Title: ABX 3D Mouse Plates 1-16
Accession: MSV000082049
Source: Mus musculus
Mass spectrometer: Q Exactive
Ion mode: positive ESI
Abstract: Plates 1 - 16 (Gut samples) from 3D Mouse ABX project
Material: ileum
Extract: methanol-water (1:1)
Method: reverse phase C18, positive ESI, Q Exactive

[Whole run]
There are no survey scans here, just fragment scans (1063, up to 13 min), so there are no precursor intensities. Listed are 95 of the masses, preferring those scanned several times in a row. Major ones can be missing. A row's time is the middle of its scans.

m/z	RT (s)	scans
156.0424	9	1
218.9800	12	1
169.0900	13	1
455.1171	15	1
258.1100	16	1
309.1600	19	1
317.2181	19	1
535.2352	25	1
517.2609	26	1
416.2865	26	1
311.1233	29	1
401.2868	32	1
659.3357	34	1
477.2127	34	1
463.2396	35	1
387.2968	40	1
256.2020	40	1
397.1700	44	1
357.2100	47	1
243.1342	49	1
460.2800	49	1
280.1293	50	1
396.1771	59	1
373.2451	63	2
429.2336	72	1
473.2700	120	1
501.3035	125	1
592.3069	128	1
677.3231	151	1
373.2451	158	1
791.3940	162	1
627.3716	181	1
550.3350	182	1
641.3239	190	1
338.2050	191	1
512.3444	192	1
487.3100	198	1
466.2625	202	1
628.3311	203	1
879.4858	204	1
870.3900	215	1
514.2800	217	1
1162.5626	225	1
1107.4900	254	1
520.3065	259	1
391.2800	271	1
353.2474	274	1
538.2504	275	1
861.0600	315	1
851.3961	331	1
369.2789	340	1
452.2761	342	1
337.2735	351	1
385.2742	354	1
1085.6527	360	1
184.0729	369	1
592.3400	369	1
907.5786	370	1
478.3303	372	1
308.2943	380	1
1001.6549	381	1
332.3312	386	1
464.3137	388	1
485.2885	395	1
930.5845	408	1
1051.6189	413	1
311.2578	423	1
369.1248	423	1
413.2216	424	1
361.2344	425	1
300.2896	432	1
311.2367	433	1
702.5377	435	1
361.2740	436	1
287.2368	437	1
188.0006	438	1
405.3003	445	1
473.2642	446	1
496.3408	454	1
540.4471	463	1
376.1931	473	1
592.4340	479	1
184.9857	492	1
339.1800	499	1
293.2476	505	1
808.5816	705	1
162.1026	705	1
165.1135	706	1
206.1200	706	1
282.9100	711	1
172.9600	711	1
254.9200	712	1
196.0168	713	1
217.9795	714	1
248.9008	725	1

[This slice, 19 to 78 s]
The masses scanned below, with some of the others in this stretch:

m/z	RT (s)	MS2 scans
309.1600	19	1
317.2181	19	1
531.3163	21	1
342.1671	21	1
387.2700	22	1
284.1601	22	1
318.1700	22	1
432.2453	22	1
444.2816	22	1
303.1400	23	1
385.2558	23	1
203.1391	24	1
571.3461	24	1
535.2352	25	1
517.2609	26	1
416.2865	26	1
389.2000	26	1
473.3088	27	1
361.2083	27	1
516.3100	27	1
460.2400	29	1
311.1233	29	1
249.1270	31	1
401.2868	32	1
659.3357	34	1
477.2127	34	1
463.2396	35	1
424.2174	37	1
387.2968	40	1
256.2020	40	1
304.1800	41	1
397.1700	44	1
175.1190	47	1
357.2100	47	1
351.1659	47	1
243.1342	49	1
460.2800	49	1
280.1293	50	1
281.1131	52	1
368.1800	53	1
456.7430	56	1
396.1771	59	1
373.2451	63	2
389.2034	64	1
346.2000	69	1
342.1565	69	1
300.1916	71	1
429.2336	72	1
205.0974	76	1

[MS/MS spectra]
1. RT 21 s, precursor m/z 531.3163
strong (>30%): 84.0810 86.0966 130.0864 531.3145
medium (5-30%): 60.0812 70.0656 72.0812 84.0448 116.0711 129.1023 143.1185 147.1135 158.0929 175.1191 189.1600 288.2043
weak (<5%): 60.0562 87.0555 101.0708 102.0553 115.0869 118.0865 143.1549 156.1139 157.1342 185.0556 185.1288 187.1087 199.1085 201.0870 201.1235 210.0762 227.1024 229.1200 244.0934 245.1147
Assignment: Best ion formula, uncertain: C23H43N6O8+. This spectrum alone may not be enough to confirm it. (p = 0.50).
Peak assignments: 60.0812 C3H10N+ | 70.0656 C4H8N+ | 72.0812 C4H10N+ | 84.0448 C4H6NO+ | 84.0810 C5H10N+ | 86.0966 C5H12N+ | 87.0555 C3H7N2O+ | 116.0711 C5H10NO2+ | 129.1023 C6H13N2O+ | 130.0864 C6H12NO2+ | 143.1185 C7H15N2O+ | 147.1135 C6H15N2O2+ | 158.0929 C6H12N3O2+ | 175.1191 C6H15N4O2+ | 189.1600 C9H21N2O2+ | 201.0870 C8H13N2O4+ | 288.2043 C12H26N5O3+ | 531.3145 precursor

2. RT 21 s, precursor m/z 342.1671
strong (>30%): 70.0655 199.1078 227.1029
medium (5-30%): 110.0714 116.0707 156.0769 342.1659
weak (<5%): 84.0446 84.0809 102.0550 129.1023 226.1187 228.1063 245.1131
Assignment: Likely Pro-Glu-Pro, O=C(O)CCC(NC(=O)C1CCCN1)C(=O)N1CCCC1C(=O)O or a close isomer (C15H23N3O6, [M+H]+). (p = 0.73).
Peak assignments: 70.0655 C4H8N+ | 110.0714 C5H8N3+ | 116.0707 C5H10NO2+ | 156.0769 C6H10N3O2+ | 199.1078 C9H15N2O3+ | 227.1029 C10H15N2O4+ | 245.1131 C10H17N2O5+ | 342.1659 precursor

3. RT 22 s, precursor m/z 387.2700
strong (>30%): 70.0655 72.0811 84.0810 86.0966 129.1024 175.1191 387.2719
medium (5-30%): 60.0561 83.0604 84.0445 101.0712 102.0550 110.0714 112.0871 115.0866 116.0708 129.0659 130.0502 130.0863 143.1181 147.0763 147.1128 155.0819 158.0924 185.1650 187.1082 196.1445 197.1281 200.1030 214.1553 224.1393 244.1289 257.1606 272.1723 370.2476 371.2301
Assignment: [M+H]+ of C17H34N6O4; a weak lead is isoleucylvalylarginine, CCC(C)C(N)C(=O)NC(C(=O)NC(CCCN=C(N)N)C(=O)O)C(C)C or something close to it. (p = 0.52). Class: Polypeptides.
Peak assignments: 70.0655 C4H8N+ | 72.0811 C4H10N+ | 83.0604 C4H7N2+ | 84.0445 C4H6NO+ | 84.0810 C5H10N+ | 86.0966 C5H12N+ | 101.0712 C4H9N2O+ | 102.0550 C4H8NO2+ | 110.0714 C5H8N3+ | 112.0871 C5H10N3+ | 115.0866 C5H11N2O+ | 116.0708 C5H10NO2+ | 129.0659 C5H9N2O2+ | 129.1024 C6H13N2O+ | 130.0502 C5H8NO3+ | 130.0863 C6H12NO2+ | 143.1181 C7H15N2O+ | 147.0763 C5H11N2O3+ | 147.1128 C6H15N2O2+ | 155.0819 C7H11N2O2+ | 158.0924 C6H12N3O2+ | 175.1191 C6H15N4O2+ | 185.1650 C10H21N2O+ | 187.1082 C8H15N2O3+ | 196.1445 C10H18N3O+ | 197.1281 C10H17N2O2+ | 200.1030 C8H14N3O3+ | 214.1553 C10H20N3O2+ | 224.1393 C11H18N3O2+ | 244.1289 C10H18N3O4+ | 257.1606 C11H21N4O3+ | 272.1723 C11H22N5O3+ | 387.2719 precursor
Candidates for C17H34N6O4 [M+H]+, with the chance of each: isoleucylvalylarginine, CCC(C)C(N)C(=O)NC(C(=O)NC(CCCN=C(N)N)C(=O)O)C(C)C, p=0.19 | leucylvalylarginine, CC(C)CC(N)C(=O)NC(C(=O)NC(CCCNC(=N)N)C(=O)O)C(C)C, p=0.08 | valylleucylarginine, CC(C)CC(NC(=O)C(N)C(C)C)C(=O)NC(CCCN=C(N)N)C(=O)O, p=0.05 | VIR, CCC(C)C(NC(=O)C(N)C(C)C)C(=O)NC(CCCN=C(N)N)C(=O)O, p=0.05 | not listed, p=0.63

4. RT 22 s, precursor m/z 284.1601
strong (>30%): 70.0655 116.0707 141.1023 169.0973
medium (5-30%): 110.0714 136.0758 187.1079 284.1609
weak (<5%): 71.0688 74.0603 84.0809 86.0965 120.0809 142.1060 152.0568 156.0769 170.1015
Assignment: [M+H]+ of C13H21N3O4; a weak lead is Pro-Ala-Pro, CC(NC(=O)C1CCCN1)C(=O)N1CCCC1C(=O)O or something close to it. (p = 0.66). Class: Polypeptides.
Peak assignments: 70.0655 C4H8N+ | 86.0965 C5H12N+ | 110.0714 C5H8N3+ | 116.0707 C5H10NO2+ | 136.0758 C8H10NO+ | 141.1023 C7H13N2O+ | 169.0973 C8H13N2O2+ | 187.1079 C8H15N2O3+ | 284.1609 precursor

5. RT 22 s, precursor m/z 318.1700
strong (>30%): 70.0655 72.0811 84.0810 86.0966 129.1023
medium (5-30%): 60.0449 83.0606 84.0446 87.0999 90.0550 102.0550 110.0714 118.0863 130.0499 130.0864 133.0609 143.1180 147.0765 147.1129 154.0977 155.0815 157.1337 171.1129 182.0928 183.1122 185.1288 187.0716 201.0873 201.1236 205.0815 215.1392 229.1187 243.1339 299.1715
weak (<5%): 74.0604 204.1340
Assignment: Small ions: 171.1129 C8H15N2O2+, 157.1337 C8H17N2O+, 155.0815 C7H11N2O2+, 154.0977 C7H12N3O+, 147.1129 C6H15N2O2+, 143.1180 C7H15N2O+, 130.0864 C6H12NO2+, 130.0499 C5H8NO3+, 129.1023 C6H13N2O+, 118.0863 C5H12NO2+, 110.0714 C5H8N3+, 102.0550 C4H8NO2+, 90.0550 C3H8NO2+, 86.0966 C5H12N+, 84.0810 C5H10N+, 84.0446 C4H6NO+, 83.0606 C4H7N2+, 72.0811 C4H10N+, 70.0655 C4H8N+, 60.0449 C2H6NO+. Commonly read as 110.0714 (histidine immonium), 86.0966 (leucine or isoleucine immonium), 84.0810 (lysine or pipecolate immonium), though other structures fit.

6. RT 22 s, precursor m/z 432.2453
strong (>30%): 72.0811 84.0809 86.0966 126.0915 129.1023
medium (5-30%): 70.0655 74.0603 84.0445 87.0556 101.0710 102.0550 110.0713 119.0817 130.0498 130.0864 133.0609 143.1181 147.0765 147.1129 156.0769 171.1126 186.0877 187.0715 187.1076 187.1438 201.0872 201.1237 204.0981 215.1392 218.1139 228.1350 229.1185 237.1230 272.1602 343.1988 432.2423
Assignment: Best ion formula, uncertain: C18H34N5O7+. (p = 0.53).
Peak assignments: 70.0655 C4H8N+ | 72.0811 C4H10N+ | 74.0603 C3H8NO+ | 84.0445 C4H6NO+ | 84.0809 C5H10N+ | 86.0966 C5H12N+ | 87.0556 C3H7N2O+ | 101.0710 C4H9N2O+ | 102.0550 C4H8NO2+ | 110.0713 C5H8N3+ | 119.0817 C4H11N2O2+ | 126.0915 C7H12NO+ | 129.1023 C6H13N2O+ | 130.0498 C5H8NO3+ | 130.0864 C6H12NO2+ | 133.0609 C4H9N2O3+ | 143.1181 C7H15N2O+ | 147.0765 C5H11N2O3+ | 147.1129 C6H15N2O2+ | 156.0769 C6H10N3O2+ | 171.1126 C8H15N2O2+ | 186.0877 C7H12N3O3+ | 187.0715 C7H11N2O4+ | 187.1076 C8H15N2O3+ | 187.1438 C9H19N2O2+ | 201.0872 C8H13N2O4+ | 201.1237 C9H17N2O3+ | 204.0981 C7H14N3O4+ | 215.1392 C10H19N2O3+ | 218.1139 C8H16N3O4+ | 228.1350 C10H18N3O3+ | 229.1185 C10H17N2O4+ | 237.1230 C12H17N2O3+ | 272.1602 C12H22N3O4+ | 343.1988 C15H27N4O5+ | 432.2423 precursor

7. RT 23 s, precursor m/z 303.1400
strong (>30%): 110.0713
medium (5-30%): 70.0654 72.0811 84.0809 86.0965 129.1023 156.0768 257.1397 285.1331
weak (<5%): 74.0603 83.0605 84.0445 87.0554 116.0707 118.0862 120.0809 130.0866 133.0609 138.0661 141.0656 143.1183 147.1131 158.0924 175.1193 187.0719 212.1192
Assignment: Tentative formulas, best first: C10H19N6O5+ 0.39. Small ions: 156.0768 C6H10N3O2+, 110.0713 C5H8N3+, 86.0965 C5H12N+, 84.0809 C5H10N+, 72.0811 C4H10N+, 70.0654 C4H8N+. Commonly read as 110.0713 (histidine immonium), though other structures fit.

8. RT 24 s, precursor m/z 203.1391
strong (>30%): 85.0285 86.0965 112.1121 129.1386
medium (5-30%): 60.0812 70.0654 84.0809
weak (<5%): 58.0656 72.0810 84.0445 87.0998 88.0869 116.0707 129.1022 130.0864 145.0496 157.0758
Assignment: C9H19N2O3+; most likely C9H18N2O3 as [M+H]+. No structure assigned. (p = 0.79).
Peak assignments: 60.0812 C3H10N+ | 70.0654 C4H8N+ | 84.0809 C5H10N+ | 85.0285 C4H5O2+ | 86.0965 C5H12N+ | 112.1121 C7H14N+ | 129.1386 C7H17N2+

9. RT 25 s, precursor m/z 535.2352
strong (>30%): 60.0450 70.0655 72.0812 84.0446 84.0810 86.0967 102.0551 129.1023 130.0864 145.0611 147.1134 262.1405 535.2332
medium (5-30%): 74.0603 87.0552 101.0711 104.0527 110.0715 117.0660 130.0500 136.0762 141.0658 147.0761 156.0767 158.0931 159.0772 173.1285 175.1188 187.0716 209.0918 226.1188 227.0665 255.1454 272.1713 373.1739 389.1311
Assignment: Small ions: 173.1285 C8H17N2O2+, 156.0767 C6H10N3O2+, 147.1134 C6H15N2O2+, 147.0761 C5H11N2O3+, 145.0611 C5H9N2O3+, 141.0658 C6H9N2O2+, 136.0762 C8H10NO+, 130.0864 C6H12NO2+, 130.0500 C5H8NO3+, 129.1023 C6H13N2O+, 117.0660 C4H9N2O2+, 110.0715 C5H8N3+, 102.0551 C4H8NO2+, 101.0711 C4H9N2O+, 87.0552 C3H7N2O+, 86.0967 C5H12N+, 84.0810 C5H10N+, 84.0446 C4H6NO+, 74.0603 C3H8NO+, 72.0812 C4H10N+, 70.0655 C4H8N+, 60.0450 C2H6NO+. Commonly read as 136.0762 (tyrosine immonium), 110.0715 (histidine immonium), 86.0967 (leucine or isoleucine immonium), though other structures fit.

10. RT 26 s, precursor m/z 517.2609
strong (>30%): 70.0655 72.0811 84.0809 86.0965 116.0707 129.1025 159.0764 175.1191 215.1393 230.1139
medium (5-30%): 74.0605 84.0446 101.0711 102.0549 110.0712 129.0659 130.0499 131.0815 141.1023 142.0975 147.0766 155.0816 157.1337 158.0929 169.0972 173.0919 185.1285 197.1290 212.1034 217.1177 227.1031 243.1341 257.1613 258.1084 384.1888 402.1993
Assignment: C21H37N6O9+; most likely C21H36N6O9 as [M+H]+. No structure assigned. (p = 0.86). Class: Polypeptides. A better scan would help confirm this.
Peak assignments: 70.0655 C4H8N+ | 72.0811 C4H10N+ | 74.0605 C3H8NO+ | 84.0446 C4H6NO+ | 84.0809 C5H10N+ | 86.0965 C5H12N+ | 101.0711 C4H9N2O+ | 102.0549 C4H8NO2+ | 110.0712 C5H8N3+ | 116.0707 C5H10NO2+ | 129.0659 C5H9N2O2+ | 129.1025 C6H13N2O+ | 130.0499 C5H8NO3+ | 131.0815 C5H11N2O2+ | 141.1023 C7H13N2O+ | 142.0975 C6H12N3O+ | 147.0766 C5H11N2O3+ | 155.0816 C7H11N2O2+ | 157.1337 C8H17N2O+ | 158.0929 C6H12N3O2+ | 159.0764 C6H11N2O3+ | 169.0972 C8H13N2O2+ | 173.0919 C7H13N2O3+ | 175.1191 C6H15N4O2+ | 185.1285 C9H17N2O2+ | 197.1290 C10H17N2O2+ | 212.1034 C9H14N3O3+ | 215.1393 C10H19N2O3+ | 217.1177 C9H17N2O4+ | 227.1031 C10H15N2O4+ | 230.1139 C9H16N3O4+ | 243.1341 C11H19N2O4+ | 257.1613 C11H21N4O3+ | 258.1084 C10H16N3O5+ | 384.1888 C16H26N5O6+ | 402.1993 C16H28N5O7+
Candidates for C21H36N6O9 [M+H]+, with the chance of each: CC(C)C(NC(=O)C(N)CO)C(=O)NC(CC(N)=O)C(=O)N1CCCC1C(=O)NC(C(=O)O)C(C)O (in silico), p=0.11 | not listed, p=0.89

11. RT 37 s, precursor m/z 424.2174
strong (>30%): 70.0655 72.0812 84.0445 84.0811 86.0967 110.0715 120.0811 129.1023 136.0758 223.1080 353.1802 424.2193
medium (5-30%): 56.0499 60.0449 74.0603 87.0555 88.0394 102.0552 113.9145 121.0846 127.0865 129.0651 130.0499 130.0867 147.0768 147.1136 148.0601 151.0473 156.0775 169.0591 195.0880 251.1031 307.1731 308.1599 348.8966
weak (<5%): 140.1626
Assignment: C17H31N5NaO6+; most likely C17H31N5O6 as [M+Na]+. No structure assigned. (p = 0.89). Class: Polypeptides. A better scan would help confirm this.
Peak assignments: 56.0499 C3H6N+ | 60.0449 C2H6NO+ | 70.0655 C4H8N+ | 72.0812 C4H10N+ | 74.0603 C3H8NO+ | 84.0445 C4H6NO+ | 84.0811 C5H10N+ | 86.0967 C5H12N+ | 87.0555 C3H7N2O+ | 88.0394 C3H6NO2+ | 102.0552 C4H8NO2+ | 110.0715 C5H8N3+ | 120.0811 C8H10N+ | 127.0865 C6H11N2O+ | 129.0651 C5H9N2O2+ | 129.1023 C6H13N2O+ | 130.0499 C5H8NO3+ | 130.0867 C6H12NO2+ | 136.0758 C8H10NO+ | 147.0768 C5H11N2O3+ | 156.0775 C6H10N3O2+ | 169.0591 C5H10N2NaO3+ | 195.0880 C8H11N4O2+ | 223.1080 C11H15N2O3+ | 251.1031 C12H15N2O4+ | 353.1802 C14H26N4NaO5+ | 424.2193 precursor
Candidates for C17H31N5O6 [M+Na]+, with the chance of each: CCC(C)C(NC(=O)C(C)NC(=O)C(N)CCC(N)=O)C(=O)NC(C)C(=O)O (in silico), p=0.11 | CC(C)CC(NC(=O)C(C)NC(=O)C(N)CCC(N)=O)C(=O)NC(C)C(=O)O (in silico), p=0.04 | not listed, p=0.85

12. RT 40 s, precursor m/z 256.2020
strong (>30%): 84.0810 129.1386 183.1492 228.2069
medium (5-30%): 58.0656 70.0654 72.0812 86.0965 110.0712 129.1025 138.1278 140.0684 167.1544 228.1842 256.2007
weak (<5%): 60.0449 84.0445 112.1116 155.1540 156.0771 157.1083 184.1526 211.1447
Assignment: Best ion formula, uncertain: C13H26N3O2+. (p = 0.71).
Peak assignments: 58.0656 C3H8N+ | 70.0654 C4H8N+ | 72.0812 C4H10N+ | 84.0810 C5H10N+ | 86.0965 C5H12N+ | 110.0712 C5H8N3+ | 129.1025 C6H13N2O+ | 129.1386 C7H17N2+ | 138.1278 C9H16N+ | 167.1544 C10H19N2+ | 183.1492 C10H19N2O+ | 228.2069 C12H26N3O+ | 256.2007 precursor

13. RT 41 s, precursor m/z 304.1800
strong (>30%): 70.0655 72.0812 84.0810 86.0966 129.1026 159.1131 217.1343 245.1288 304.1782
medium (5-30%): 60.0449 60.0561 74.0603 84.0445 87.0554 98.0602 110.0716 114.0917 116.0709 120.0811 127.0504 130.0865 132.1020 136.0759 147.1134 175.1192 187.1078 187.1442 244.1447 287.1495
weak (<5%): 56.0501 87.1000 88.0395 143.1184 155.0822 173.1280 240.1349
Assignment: Small ions: 159.1131 C7H15N2O2+, 147.1134 C6H15N2O2+, 132.1020 C6H14NO2+, 130.0865 C6H12NO2+, 129.1026 C6H13N2O+, 127.0504 C5H7N2O2+, 120.0811 C8H10N+, 116.0709 C5H10NO2+, 114.0917 C6H12NO+, 110.0716 C5H8N3+, 98.0602 C5H8NO+, 87.0554 C3H7N2O+, 86.0966 C5H12N+, 84.0810 C5H10N+, 84.0445 C4H6NO+, 74.0603 C3H8NO+, 72.0812 C4H10N+, 70.0655 C4H8N+, 60.0449 C2H6NO+. Commonly read as 120.0811 (phenylalanine immonium), 110.0716 (histidine immonium), 86.0966 (leucine or isoleucine immonium), though other structures fit.

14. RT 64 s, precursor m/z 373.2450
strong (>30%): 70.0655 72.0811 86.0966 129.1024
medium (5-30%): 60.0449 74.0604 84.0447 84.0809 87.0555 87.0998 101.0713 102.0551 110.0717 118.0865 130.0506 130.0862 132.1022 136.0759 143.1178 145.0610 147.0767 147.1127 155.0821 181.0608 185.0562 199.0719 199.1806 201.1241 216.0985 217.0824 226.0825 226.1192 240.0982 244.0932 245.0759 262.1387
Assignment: C17H33N4O5+; most likely C17H32N4O5 as [M+H]+. No structure assigned. (p = 0.90).
Peak assignments: 60.0449 C2H6NO+ | 70.0655 C4H8N+ | 72.0811 C4H10N+ | 74.0604 C3H8NO+ | 84.0447 C4H6NO+ | 84.0809 C5H10N+ | 86.0966 C5H12N+ | 87.0555 C3H7N2O+ | 101.0713 C4H9N2O+ | 102.0551 C4H8NO2+ | 110.0717 C5H8N3+ | 118.0865 C5H12NO2+ | 129.1024 C6H13N2O+ | 130.0506 C5H8NO3+ | 130.0862 C6H12NO2+ | 132.1022 C6H14NO2+ | 136.0759 C8H10NO+ | 143.1178 C7H15N2O+ | 145.0610 C5H9N2O3+ | 147.0767 C5H11N2O3+ | 147.1127 C6H15N2O2+ | 155.0821 C7H11N2O2+ | 181.0608 C8H9N2O3+ | 185.0562 C7H9N2O4+ | 199.0719 C8H11N2O4+ | 199.1806 C11H23N2O+ | 201.1241 C9H17N2O3+ | 216.0985 C8H14N3O4+ | 217.0824 C8H13N2O5+ | 226.1192 C10H16N3O3+ | 244.0932 C9H14N3O5+

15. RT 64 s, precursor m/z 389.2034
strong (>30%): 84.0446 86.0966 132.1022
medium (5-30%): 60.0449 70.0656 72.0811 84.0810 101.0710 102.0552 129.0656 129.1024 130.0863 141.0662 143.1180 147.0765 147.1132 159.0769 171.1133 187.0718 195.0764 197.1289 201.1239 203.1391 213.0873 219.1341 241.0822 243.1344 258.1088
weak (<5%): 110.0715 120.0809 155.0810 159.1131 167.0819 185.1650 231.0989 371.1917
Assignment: C16H29N4O7+; most likely C16H28N4O7 as [M+H]+. No structure assigned. (p = 0.98).
Peak assignments: 60.0449 C2H6NO+ | 70.0656 C4H8N+ | 72.0811 C4H10N+ | 84.0446 C4H6NO+ | 84.0810 C5H10N+ | 86.0966 C5H12N+ | 101.0710 C4H9N2O+ | 102.0552 C4H8NO2+ | 110.0715 C5H8N3+ | 120.0809 C8H10N+ | 129.0656 C5H9N2O2+ | 129.1024 C6H13N2O+ | 130.0863 C6H12NO2+ | 132.1022 C6H14NO2+ | 141.0662 C6H9N2O2+ | 143.1180 C7H15N2O+ | 147.0765 C5H11N2O3+ | 147.1132 C6H15N2O2+ | 159.0769 C6H11N2O3+ | 167.0819 C8H11N2O2+ | 171.1133 C8H15N2O2+ | 187.0718 C7H11N2O4+ | 195.0764 C9H11N2O3+ | 197.1289 C10H17N2O2+ | 201.1239 C9H17N2O3+ | 203.1391 C9H19N2O3+ | 213.0873 C9H13N2O4+ | 219.1341 C9H19N2O4+ | 241.0822 C10H13N2O5+ | 243.1344 C11H19N2O4+ | 258.1088 C10H16N3O5+
Candidates for C16H28N4O7 [M+H]+, with the chance of each: Gln-Glu-Ile, CCC(C)C(NC(=O)C(CCC(=O)O)NC(=O)C(N)CCC(N)=O)C(=O)O, p=0.06 | Glu-Gln-Ile, CCC(C)C(NC(=O)C(CCC(N)=O)NC(=O)C(N)CCC(=O)O)C(=O)O, p=0.04 | not listed, p=0.90

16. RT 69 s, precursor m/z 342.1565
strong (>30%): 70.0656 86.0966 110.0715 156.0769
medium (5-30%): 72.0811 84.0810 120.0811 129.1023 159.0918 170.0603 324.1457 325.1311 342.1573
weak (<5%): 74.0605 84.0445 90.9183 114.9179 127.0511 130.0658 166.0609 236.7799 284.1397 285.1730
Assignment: Composition C17H20N5O3+; not identified further. (p = 0.99).
Peak assignments: 70.0656 C4H8N+ | 72.0811 C4H10N+ | 74.0605 C3H8NO+ | 84.0445 C4H6NO+ | 84.0810 C5H10N+ | 86.0966 C5H12N+ | 110.0715 C5H8N3+ | 120.0811 C8H10N+ | 129.1023 C6H13N2O+ | 156.0769 C6H10N3O2+ | 159.0918 C10H11N2+ | 170.0603 C11H8NO+ | 324.1457 C17H18N5O2+ | 325.1311 C17H17N4O3+ | 342.1573 precursor

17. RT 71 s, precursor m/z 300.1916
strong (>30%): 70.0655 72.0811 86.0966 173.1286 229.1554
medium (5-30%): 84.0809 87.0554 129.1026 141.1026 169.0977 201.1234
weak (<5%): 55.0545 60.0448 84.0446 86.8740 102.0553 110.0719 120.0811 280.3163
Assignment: Composition C14H26N3O4+; not identified further. Another ion of the same compound would help confirm this. (p = 0.96).
Peak assignments: 60.0448 C2H6NO+ | 70.0655 C4H8N+ | 72.0811 C4H10N+ | 84.0446 C4H6NO+ | 84.0809 C5H10N+ | 86.0966 C5H12N+ | 87.0554 C3H7N2O+ | 110.0719 C5H8N3+ | 129.1026 C6H13N2O+ | 141.1026 C7H13N2O+ | 169.0977 C8H13N2O2+ | 173.1286 C8H17N2O2+ | 201.1234 C9H17N2O3+ | 229.1554 C11H21N2O3+

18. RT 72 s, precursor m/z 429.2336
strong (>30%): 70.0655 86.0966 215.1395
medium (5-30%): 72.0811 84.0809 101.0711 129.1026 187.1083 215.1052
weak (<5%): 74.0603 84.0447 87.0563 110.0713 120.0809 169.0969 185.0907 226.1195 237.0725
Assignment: C19H33N4O7+; most likely C19H32N4O7 as [M+H]+. No structure assigned. (p = 0.97). Class: Polypeptides.
Peak assignments: 70.0655 C4H8N+ | 72.0811 C4H10N+ | 84.0447 C4H6NO+ | 84.0809 C5H10N+ | 86.0966 C5H12N+ | 101.0711 C4H9N2O+ | 110.0713 C5H8N3+ | 129.1026 C6H13N2O+ | 169.0969 C8H13N2O2+ | 187.1083 C8H15N2O3+ | 215.1395 C10H19N2O3+ | 226.1195 C10H16N3O3+ | 237.0725 C7H13N2O7+
Candidates for C19H32N4O7 [M+H]+, with the chance of each: CC(C)C(N)C(=O)NC(CC(=O)O)C(=O)N1CCCC1C(=O)NC(C(=O)O)C(C)C (in silico), p=0.22 | not listed, p=0.78

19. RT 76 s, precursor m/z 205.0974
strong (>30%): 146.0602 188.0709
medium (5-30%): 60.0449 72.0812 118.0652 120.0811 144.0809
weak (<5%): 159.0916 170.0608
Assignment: Tryptophan, C11H12N2O2, [M+H]+, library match (level 2). SMILES c12ccccc1c(CC(N)C(=O)O)c[nH]2 Ambiguous: O=C(O)CNCc1c[nH]c2ccccc12 fits too. (Organoheterocyclic compounds / Indoles and derivatives).
Peak assignments: 118.0652 C8H8N+ | 144.0809 C10H10N+ | 146.0602 C9H8NO+ | 159.0916 C10H11N2+ | 170.0608 C11H8NO+ | 188.0709 C11H10NO2+

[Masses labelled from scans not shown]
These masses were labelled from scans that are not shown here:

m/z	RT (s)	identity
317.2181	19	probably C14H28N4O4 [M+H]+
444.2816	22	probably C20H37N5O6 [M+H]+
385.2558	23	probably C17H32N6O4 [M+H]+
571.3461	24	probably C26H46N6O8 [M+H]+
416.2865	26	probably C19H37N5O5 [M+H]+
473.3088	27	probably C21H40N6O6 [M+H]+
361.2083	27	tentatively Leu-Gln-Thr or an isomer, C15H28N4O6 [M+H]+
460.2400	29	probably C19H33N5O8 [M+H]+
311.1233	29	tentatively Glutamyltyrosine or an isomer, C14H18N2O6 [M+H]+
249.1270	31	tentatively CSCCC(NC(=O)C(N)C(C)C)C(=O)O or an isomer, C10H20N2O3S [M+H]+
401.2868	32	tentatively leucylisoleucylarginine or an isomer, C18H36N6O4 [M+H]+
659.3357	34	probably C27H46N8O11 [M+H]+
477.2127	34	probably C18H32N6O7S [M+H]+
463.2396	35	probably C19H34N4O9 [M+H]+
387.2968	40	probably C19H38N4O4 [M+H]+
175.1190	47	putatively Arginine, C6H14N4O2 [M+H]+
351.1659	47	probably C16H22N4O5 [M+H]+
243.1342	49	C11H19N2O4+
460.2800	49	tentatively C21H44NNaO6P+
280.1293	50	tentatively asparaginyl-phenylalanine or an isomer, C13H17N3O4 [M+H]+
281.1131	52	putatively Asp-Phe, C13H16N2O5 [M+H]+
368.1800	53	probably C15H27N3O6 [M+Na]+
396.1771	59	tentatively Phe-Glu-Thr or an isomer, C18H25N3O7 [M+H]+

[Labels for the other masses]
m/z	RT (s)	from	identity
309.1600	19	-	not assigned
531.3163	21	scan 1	tentatively C23H43N6O8+
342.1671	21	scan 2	likely Pro-Glu-Pro or an isomer, C15H23N3O6 [M+H]+
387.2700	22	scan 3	tentatively isoleucylvalylarginine or an isomer, C17H34N6O4 [M+H]+
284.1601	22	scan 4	tentatively Pro-Ala-Pro or an isomer, C13H21N3O4 [M+H]+
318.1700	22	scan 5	not assigned
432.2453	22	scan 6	tentatively C18H34N5O7+
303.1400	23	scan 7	not assigned
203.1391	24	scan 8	probably C9H18N2O3 [M+H]+
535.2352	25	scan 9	not assigned
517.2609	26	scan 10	probably C21H36N6O9 [M+H]+
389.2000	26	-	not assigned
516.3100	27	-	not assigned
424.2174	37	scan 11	probably C17H31N5O6 [M+Na]+
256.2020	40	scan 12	tentatively C13H26N3O2+
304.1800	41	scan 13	not assigned
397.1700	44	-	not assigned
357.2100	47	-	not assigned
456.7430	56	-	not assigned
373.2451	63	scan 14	probably C17H32N4O5 [M+H]+
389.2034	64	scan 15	probably C16H28N4O7 [M+H]+
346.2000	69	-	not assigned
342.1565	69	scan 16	C17H20N5O3+
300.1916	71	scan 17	probably C14H26N3O4+
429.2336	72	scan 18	probably C19H32N4O7 [M+H]+
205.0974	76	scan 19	putatively Tryptophan or an isomer, C11H12N2O2 [M+H]+